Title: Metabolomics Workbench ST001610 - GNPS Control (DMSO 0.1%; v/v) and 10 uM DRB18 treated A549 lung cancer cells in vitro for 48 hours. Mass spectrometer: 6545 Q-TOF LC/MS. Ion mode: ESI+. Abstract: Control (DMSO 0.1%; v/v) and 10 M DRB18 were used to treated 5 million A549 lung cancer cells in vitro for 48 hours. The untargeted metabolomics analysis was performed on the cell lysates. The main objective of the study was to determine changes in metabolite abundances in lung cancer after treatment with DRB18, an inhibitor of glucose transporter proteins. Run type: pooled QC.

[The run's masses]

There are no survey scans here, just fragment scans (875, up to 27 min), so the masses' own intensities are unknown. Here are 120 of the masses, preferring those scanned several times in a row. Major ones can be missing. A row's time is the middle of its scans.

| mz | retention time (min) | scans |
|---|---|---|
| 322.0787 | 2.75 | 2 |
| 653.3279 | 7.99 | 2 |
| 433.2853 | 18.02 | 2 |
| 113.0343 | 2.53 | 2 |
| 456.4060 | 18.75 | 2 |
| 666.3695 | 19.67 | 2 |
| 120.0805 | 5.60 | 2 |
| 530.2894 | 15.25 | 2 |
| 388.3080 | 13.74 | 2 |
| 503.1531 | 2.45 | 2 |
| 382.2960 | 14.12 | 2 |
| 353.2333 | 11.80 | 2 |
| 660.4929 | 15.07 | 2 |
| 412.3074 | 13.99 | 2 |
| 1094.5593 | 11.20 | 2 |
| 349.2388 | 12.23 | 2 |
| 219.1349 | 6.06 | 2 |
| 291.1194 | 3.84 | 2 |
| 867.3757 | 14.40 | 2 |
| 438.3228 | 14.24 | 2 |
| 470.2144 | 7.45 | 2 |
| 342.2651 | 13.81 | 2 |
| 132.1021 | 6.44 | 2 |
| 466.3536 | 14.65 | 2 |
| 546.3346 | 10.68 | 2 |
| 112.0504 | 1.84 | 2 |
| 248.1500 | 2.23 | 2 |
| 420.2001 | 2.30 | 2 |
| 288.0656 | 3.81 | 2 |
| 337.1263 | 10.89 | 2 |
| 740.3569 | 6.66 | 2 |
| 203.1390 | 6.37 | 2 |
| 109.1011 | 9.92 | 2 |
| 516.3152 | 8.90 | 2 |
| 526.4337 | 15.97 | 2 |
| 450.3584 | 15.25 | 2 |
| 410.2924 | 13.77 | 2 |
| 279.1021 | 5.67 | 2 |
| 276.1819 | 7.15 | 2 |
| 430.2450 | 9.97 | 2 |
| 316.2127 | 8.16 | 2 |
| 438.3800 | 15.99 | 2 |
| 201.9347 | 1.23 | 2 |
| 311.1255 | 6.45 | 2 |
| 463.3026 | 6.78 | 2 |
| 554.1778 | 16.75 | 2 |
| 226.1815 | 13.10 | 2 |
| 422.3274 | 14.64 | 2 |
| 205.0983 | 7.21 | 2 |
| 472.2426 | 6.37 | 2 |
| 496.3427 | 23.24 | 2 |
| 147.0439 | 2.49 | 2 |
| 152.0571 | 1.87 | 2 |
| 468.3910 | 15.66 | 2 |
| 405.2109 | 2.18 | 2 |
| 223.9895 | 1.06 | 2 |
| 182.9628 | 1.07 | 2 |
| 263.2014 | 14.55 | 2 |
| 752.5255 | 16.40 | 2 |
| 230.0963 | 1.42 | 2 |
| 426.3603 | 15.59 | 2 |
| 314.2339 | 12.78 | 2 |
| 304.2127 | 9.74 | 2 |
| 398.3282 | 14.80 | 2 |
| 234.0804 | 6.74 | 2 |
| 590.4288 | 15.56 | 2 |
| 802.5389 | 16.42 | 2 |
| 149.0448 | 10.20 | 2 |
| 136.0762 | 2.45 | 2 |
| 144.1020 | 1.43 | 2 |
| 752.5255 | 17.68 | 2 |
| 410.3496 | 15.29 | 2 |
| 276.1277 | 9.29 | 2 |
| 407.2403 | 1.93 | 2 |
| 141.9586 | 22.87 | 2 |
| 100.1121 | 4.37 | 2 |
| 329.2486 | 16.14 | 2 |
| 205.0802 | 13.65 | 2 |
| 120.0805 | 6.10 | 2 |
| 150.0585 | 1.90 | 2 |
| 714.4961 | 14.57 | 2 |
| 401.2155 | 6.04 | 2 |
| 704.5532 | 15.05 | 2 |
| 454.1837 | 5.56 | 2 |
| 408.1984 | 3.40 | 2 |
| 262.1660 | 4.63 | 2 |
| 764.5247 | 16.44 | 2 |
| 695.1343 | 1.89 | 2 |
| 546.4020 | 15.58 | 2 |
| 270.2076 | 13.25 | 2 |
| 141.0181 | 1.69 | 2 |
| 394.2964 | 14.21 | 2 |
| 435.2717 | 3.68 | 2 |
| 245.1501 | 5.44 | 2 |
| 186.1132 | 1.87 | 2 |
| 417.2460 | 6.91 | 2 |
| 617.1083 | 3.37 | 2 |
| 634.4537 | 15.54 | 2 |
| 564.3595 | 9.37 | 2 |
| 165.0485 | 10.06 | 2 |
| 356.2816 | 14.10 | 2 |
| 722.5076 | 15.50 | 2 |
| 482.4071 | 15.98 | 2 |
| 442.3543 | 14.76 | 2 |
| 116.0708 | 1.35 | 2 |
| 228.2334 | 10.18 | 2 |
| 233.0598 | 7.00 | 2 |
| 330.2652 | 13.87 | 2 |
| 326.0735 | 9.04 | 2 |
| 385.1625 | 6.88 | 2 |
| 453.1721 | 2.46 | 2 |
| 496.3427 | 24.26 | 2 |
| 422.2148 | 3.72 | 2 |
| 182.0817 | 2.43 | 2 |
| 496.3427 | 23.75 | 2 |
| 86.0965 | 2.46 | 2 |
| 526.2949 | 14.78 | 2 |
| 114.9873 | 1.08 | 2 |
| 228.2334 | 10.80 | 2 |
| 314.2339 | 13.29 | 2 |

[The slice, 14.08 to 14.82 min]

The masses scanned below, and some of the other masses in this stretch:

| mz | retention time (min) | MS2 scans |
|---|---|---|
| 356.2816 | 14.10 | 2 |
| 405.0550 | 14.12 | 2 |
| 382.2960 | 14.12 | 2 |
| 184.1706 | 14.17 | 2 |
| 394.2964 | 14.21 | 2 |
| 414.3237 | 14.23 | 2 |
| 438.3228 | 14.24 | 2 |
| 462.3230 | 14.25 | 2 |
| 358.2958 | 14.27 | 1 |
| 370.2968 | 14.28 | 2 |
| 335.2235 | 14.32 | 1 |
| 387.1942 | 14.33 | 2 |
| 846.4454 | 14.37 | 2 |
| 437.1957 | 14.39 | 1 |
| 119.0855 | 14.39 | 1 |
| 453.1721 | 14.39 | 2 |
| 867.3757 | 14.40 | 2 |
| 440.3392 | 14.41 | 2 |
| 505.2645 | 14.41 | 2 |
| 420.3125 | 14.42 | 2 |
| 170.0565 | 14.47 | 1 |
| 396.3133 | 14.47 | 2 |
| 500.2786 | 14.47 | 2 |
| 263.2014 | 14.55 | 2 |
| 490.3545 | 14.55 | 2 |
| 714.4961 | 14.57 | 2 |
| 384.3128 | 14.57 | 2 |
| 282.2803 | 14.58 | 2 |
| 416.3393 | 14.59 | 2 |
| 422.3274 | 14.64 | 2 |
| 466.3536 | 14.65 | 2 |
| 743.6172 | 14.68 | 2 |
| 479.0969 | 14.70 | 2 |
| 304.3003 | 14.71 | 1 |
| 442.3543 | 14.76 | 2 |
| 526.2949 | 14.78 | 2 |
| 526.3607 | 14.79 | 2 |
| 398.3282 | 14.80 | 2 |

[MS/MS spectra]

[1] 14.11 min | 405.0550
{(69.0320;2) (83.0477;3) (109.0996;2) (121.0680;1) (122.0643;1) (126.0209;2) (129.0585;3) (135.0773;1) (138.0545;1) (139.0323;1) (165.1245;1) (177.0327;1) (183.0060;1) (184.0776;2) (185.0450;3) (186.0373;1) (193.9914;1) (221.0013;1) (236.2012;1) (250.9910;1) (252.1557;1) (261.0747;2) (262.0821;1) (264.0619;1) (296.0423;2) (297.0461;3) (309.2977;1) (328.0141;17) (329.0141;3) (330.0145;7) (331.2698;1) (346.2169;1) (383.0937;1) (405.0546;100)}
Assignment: Ion C24H18ClS2+, likely [M]+ of C24H18ClS2; structure open. This scan alone may not settle the call.
Peaks:
- 296.0423 = C18H13ClS+•
- 297.0461 = C21H10Cl+ (loss of C3H8S2)
- 328.0141 = C18H13ClS2+•
- 405.0546 = C24H18ClS2+ (precursor)
Ranked candidates for C24H18ClS2 [M]+:
- 0.15 Clc1ccc(Sc2ccc([S+](c3ccccc3)c3ccccc3)cc2)cc1 (in silico)
- 0.06 (4-chlorophenyl)-phenyl-(4-phenylsulfanylphenyl)sulfanium, Clc1ccc([S+](c2ccccc2)c2ccc(Sc3ccccc3)cc2)cc1
- 0.79 none of these

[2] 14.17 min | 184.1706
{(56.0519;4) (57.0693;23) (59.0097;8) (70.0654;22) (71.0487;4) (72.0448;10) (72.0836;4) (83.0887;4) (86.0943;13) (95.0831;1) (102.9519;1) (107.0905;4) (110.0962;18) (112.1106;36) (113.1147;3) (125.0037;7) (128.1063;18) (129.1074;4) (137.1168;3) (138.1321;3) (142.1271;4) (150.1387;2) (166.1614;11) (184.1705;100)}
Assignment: Tentative composition C11H22NO+. The call may need more than this one scan.

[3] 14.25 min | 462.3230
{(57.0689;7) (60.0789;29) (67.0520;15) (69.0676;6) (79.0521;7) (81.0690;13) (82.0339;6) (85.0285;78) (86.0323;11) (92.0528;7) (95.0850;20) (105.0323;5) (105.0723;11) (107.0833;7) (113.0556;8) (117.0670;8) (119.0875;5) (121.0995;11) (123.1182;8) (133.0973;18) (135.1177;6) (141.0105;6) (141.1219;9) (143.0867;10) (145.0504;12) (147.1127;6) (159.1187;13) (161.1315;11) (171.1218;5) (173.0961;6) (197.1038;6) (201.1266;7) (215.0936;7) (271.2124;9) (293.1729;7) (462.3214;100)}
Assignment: Tentative composition C27H44NO5+. This scan alone may not settle the call.
Peaks:
- 57.0689 = C4H9+
- 81.0690 = C6H9+
- 85.0285 = C4H5O2+
- 95.0850 = C7H11+
- 105.0323 = C7H5O+
- 135.1177 = C10H15+
- 143.0867 = C11H11+
- 145.0504 = C6H9O4+
- 161.1315 = C12H17+
- 173.0961 = C12H13O+
- 201.1266 = C14H17O+
- 293.1729 = C17H25O4+ (loss of C10H19NO)
- 462.3214 = C27H44NO5+ (precursor)

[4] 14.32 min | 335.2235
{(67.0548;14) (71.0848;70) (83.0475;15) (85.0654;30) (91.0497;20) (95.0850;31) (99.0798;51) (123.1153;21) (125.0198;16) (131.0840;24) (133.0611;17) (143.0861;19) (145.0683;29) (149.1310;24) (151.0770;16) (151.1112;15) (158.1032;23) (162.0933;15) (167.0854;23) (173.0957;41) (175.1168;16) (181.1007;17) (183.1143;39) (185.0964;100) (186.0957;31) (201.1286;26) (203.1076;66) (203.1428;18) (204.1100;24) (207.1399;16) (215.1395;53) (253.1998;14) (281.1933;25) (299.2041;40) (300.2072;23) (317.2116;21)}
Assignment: Ion C20H31O4+, likely [M+H]+ of C20H30O4; structure open.

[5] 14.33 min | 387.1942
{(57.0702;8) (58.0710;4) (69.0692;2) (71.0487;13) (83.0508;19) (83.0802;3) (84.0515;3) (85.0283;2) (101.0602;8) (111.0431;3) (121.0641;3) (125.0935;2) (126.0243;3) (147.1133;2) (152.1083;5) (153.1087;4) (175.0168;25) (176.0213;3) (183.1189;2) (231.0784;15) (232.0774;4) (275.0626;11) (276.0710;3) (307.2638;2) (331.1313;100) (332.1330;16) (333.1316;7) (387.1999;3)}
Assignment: Losses from the precursor: C4H8 to 331.1313. Small ions: 101.0602 C5H9O2+, 57.0702 C4H9+.

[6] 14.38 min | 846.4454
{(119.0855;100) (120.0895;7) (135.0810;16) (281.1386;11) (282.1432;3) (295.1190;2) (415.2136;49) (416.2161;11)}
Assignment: Tentative composition C48H64NO12+. Another ion of the same compound would help confirm this.
Peaks:
- 119.0855 = C9H11+
- 135.0810 = C9H11O+
- 281.1386 = C15H21O5+

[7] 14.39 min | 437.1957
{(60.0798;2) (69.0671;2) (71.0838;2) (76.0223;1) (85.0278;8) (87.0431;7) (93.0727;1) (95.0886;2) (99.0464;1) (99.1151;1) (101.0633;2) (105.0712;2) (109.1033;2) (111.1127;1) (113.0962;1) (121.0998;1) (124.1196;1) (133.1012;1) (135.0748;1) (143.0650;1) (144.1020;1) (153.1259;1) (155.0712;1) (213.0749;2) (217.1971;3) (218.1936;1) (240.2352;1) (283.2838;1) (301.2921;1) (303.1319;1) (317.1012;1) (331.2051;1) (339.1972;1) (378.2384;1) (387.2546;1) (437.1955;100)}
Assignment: Tentative composition C24H30NaO6+. This scan alone may not settle the call.

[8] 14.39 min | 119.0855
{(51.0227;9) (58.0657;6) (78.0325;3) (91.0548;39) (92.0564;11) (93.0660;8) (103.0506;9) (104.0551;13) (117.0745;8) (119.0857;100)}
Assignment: The ion is C9H11+. Possibly formed in the source.

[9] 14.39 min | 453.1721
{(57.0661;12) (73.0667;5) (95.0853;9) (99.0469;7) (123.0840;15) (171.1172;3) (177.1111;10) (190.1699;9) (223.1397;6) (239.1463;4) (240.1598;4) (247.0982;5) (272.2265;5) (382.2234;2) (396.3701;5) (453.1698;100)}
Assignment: Small ions: 171.1172 C13H15+, 95.0853 C7H11+.

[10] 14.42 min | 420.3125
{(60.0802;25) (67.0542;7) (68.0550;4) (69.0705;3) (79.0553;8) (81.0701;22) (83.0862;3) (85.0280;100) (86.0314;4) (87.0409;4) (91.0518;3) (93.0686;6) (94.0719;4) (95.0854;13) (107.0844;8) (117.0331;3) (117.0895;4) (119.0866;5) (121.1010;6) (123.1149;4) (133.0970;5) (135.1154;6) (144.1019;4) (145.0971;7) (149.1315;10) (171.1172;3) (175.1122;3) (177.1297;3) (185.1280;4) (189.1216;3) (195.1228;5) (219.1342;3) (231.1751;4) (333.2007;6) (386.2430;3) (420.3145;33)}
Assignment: The ion is C25H42NO4+. Class: Fatty Acyls.
Peaks:
- 60.0802 = C3H10N+
- 67.0542 = C5H7+
- 79.0553 = C6H7+
- 81.0701 = C6H9+
- 85.0280 = C4H5O2+
- 95.0854 = C7H11+
- 107.0844 = C8H11+
- 119.0866 = C9H11+
- 121.1010 = C9H13+
- 149.1315 = C11H17+
- 231.1751 = C16H23O+ (loss of C9H19NO3)
- 420.3145 = C25H42NO4+ (precursor)

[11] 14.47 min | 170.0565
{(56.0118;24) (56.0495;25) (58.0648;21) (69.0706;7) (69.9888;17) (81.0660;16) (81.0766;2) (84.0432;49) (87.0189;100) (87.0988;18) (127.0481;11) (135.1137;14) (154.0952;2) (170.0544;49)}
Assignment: The ion is C6H8N3O3+. This scan alone may not settle the call.

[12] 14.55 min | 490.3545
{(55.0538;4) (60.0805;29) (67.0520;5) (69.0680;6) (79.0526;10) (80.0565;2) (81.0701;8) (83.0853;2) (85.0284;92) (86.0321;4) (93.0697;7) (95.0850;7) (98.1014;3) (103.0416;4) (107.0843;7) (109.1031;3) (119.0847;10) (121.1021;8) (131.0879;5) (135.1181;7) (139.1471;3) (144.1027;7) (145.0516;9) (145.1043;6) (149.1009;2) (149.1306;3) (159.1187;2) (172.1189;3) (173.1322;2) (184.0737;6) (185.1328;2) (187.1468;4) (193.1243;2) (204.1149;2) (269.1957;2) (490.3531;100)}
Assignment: Tentatively the lipid CAR 22:5;O (C29H47NO5, [M+H]+).
Peaks:
- 55.0538 = C4H7+
- 60.0805 = C3H10N+
- 81.0701 = C6H9+
- 85.0284 = C4H5O2+
- 93.0697 = C7H9+
- 95.0850 = C7H11+
- 119.0847 = C9H11+
- 121.1021 = C9H13+
- 144.1027 = C7H14NO2+
- 145.0516 = C9H7NO+•
- 187.1468 = C14H19+
- 490.3531 = C29H48NO5+ (precursor)

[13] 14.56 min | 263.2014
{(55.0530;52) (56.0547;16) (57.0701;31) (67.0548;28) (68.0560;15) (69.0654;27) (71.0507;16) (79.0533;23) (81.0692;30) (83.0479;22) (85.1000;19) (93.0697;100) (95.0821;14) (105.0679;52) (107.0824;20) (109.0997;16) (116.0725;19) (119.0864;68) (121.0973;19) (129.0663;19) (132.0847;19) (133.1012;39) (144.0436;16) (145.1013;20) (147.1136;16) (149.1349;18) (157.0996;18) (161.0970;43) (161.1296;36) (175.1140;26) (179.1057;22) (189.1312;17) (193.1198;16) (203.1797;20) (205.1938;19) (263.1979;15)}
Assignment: Tentatively the lipid FA 17:3;O (C17H28O3, [M+H-H2O]+).

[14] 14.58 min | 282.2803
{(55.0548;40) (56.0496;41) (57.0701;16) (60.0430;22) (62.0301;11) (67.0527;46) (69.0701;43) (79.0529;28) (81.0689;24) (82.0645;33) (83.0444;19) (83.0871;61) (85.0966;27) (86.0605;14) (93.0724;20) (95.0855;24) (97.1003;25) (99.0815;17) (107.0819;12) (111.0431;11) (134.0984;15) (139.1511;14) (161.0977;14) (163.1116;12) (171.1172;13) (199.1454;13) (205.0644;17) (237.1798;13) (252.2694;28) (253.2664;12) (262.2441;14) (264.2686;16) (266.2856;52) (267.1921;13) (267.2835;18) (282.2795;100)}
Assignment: The ion is C18H36NO+.

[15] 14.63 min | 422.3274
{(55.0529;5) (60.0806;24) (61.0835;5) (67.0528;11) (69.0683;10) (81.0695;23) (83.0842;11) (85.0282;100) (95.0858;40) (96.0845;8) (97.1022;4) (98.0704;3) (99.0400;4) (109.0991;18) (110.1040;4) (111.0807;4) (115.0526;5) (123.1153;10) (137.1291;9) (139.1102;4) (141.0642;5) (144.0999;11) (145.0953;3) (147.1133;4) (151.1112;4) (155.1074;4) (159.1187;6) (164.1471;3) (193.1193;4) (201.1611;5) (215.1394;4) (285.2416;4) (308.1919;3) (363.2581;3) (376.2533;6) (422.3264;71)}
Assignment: The ion is C25H44NO4+. Class: Fatty Acyls. This scan alone may not settle the call.
Peaks:
- 60.0806 = C3H10N+
- 81.0695 = C6H9+
- 85.0282 = C4H5O2+
- 95.0858 = C7H11+
- 97.1022 = C7H13+
- 111.0807 = C7H11O+
- 285.2416 = C17H33O3+ (loss of C8H11NO)
- 422.3264 = C25H44NO4+ (precursor)

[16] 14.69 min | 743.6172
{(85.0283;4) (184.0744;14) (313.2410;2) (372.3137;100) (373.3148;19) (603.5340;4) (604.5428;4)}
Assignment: Tentative composition C42H83N2O8+.
Peaks:
- 372.3137 = C24H40N2O+•

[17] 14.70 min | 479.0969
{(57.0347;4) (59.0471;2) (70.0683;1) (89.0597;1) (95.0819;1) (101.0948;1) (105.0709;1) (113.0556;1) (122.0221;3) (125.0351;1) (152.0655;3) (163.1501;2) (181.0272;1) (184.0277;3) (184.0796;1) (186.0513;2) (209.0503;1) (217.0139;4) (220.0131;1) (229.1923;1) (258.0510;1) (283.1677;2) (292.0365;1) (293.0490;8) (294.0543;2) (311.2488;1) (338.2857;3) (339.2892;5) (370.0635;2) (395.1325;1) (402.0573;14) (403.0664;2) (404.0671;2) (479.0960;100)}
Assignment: Small ions: 105.0709 C8H9+, 89.0597 C4H9O2+.

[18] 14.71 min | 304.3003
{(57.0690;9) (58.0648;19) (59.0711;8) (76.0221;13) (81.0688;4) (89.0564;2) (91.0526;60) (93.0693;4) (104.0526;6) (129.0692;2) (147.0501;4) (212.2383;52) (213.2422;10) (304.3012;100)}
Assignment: Tentative composition C21H38N+. The call may need more than this one scan.

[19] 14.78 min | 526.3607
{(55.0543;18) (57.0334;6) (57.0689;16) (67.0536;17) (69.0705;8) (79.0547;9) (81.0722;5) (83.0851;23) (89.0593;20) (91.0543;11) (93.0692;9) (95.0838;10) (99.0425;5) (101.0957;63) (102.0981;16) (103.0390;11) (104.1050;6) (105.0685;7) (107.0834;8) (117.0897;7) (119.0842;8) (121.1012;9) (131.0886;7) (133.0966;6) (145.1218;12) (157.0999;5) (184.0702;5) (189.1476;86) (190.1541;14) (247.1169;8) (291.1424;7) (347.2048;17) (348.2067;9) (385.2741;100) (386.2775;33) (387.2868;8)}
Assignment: Ion C25H52NO10+, likely [M+NH4]+ of C25H48O10; structure open.
Peaks:
- 55.0543 = C4H7+
- 57.0334 = C3H5O+
- 57.0689 = C4H9+
- 67.0536 = C5H7+
- 69.0705 = C5H9+
- 79.0547 = C6H7+
- 83.0851 = C6H11+
- 89.0593 = C4H9O2+
- 91.0543 = C7H7+
- 93.0692 = C7H9+
- 101.0957 = C6H13O+
- 103.0390 = C4H7O3+
- 121.1012 = C9H13+
- 145.1218 = C8H17O2+
- 189.1476 = C10H21O3+
- 247.1169 = C11H19O6+
Ranked candidates for C25H48O10 [M+NH4]+:
- 0.26 bis[2-[2-(2-butoxyethoxy)ethoxy]ethyl] pentanedioate, CCCCOCCOCCOCCOC(=O)CCCC(=O)OCCOCCOCCOCCCC
- 0.07 C#CCOCCOCCOCCOCCOCCOCCOCCOCCOCCOCCCC
- 0.03 CCCCOCCOCCOCCOC(=O)CC(C)C(=O)OCCOCCOCCOCCCC (in silico)
- 0.64 none of these

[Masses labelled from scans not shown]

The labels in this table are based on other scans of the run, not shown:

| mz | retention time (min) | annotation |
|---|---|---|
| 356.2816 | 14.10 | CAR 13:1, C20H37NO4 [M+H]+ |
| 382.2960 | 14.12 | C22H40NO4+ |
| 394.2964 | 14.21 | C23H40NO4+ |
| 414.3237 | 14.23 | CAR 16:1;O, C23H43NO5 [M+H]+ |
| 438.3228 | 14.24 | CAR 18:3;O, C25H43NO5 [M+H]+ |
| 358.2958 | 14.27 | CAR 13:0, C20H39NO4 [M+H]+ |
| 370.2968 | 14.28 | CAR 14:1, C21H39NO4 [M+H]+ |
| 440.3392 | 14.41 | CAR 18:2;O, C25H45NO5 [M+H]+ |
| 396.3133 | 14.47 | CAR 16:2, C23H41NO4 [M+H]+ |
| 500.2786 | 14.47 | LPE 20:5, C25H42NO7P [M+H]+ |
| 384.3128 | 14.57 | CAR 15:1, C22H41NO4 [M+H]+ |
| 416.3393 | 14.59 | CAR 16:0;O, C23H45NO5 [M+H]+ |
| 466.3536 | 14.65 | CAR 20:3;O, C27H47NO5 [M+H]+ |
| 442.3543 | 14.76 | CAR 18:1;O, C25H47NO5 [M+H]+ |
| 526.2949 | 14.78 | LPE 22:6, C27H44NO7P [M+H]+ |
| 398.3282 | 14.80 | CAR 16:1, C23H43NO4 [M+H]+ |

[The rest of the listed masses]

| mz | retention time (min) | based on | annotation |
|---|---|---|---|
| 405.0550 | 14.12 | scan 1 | probably C24H18ClS2 [M]+ |
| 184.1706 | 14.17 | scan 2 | tentatively C11H22NO+ |
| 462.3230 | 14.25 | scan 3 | tentatively C27H44NO5+ |
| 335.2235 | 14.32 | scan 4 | probably C20H30O4 [M+H]+ |
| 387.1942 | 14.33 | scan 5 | no label |
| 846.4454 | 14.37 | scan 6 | tentatively C48H64NO12+ |
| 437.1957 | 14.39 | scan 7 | tentatively C24H30NaO6+ |
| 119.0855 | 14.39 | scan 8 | probably C9H11+ |
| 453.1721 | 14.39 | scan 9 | no label |
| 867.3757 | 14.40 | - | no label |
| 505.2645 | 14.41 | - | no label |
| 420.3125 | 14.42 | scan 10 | C25H42NO4+ |
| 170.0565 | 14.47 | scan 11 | probably C6H8N3O3+ |
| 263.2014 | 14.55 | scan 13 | tentatively FA 17:3;O, C17H28O3 [M+H-H2O]+ |
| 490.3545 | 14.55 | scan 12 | tentatively CAR 22:5;O, C29H47NO5 [M+H]+ |
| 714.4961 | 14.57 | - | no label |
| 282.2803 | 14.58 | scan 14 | probably C18H36NO+ |
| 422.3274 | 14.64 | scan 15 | probably C25H44NO4+ |
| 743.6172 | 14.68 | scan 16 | tentatively C42H83N2O8+ |
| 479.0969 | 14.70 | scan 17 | no label |
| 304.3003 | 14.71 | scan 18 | tentatively C21H38N+ |
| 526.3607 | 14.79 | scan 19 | probably C25H48O10 [M+NH4]+ |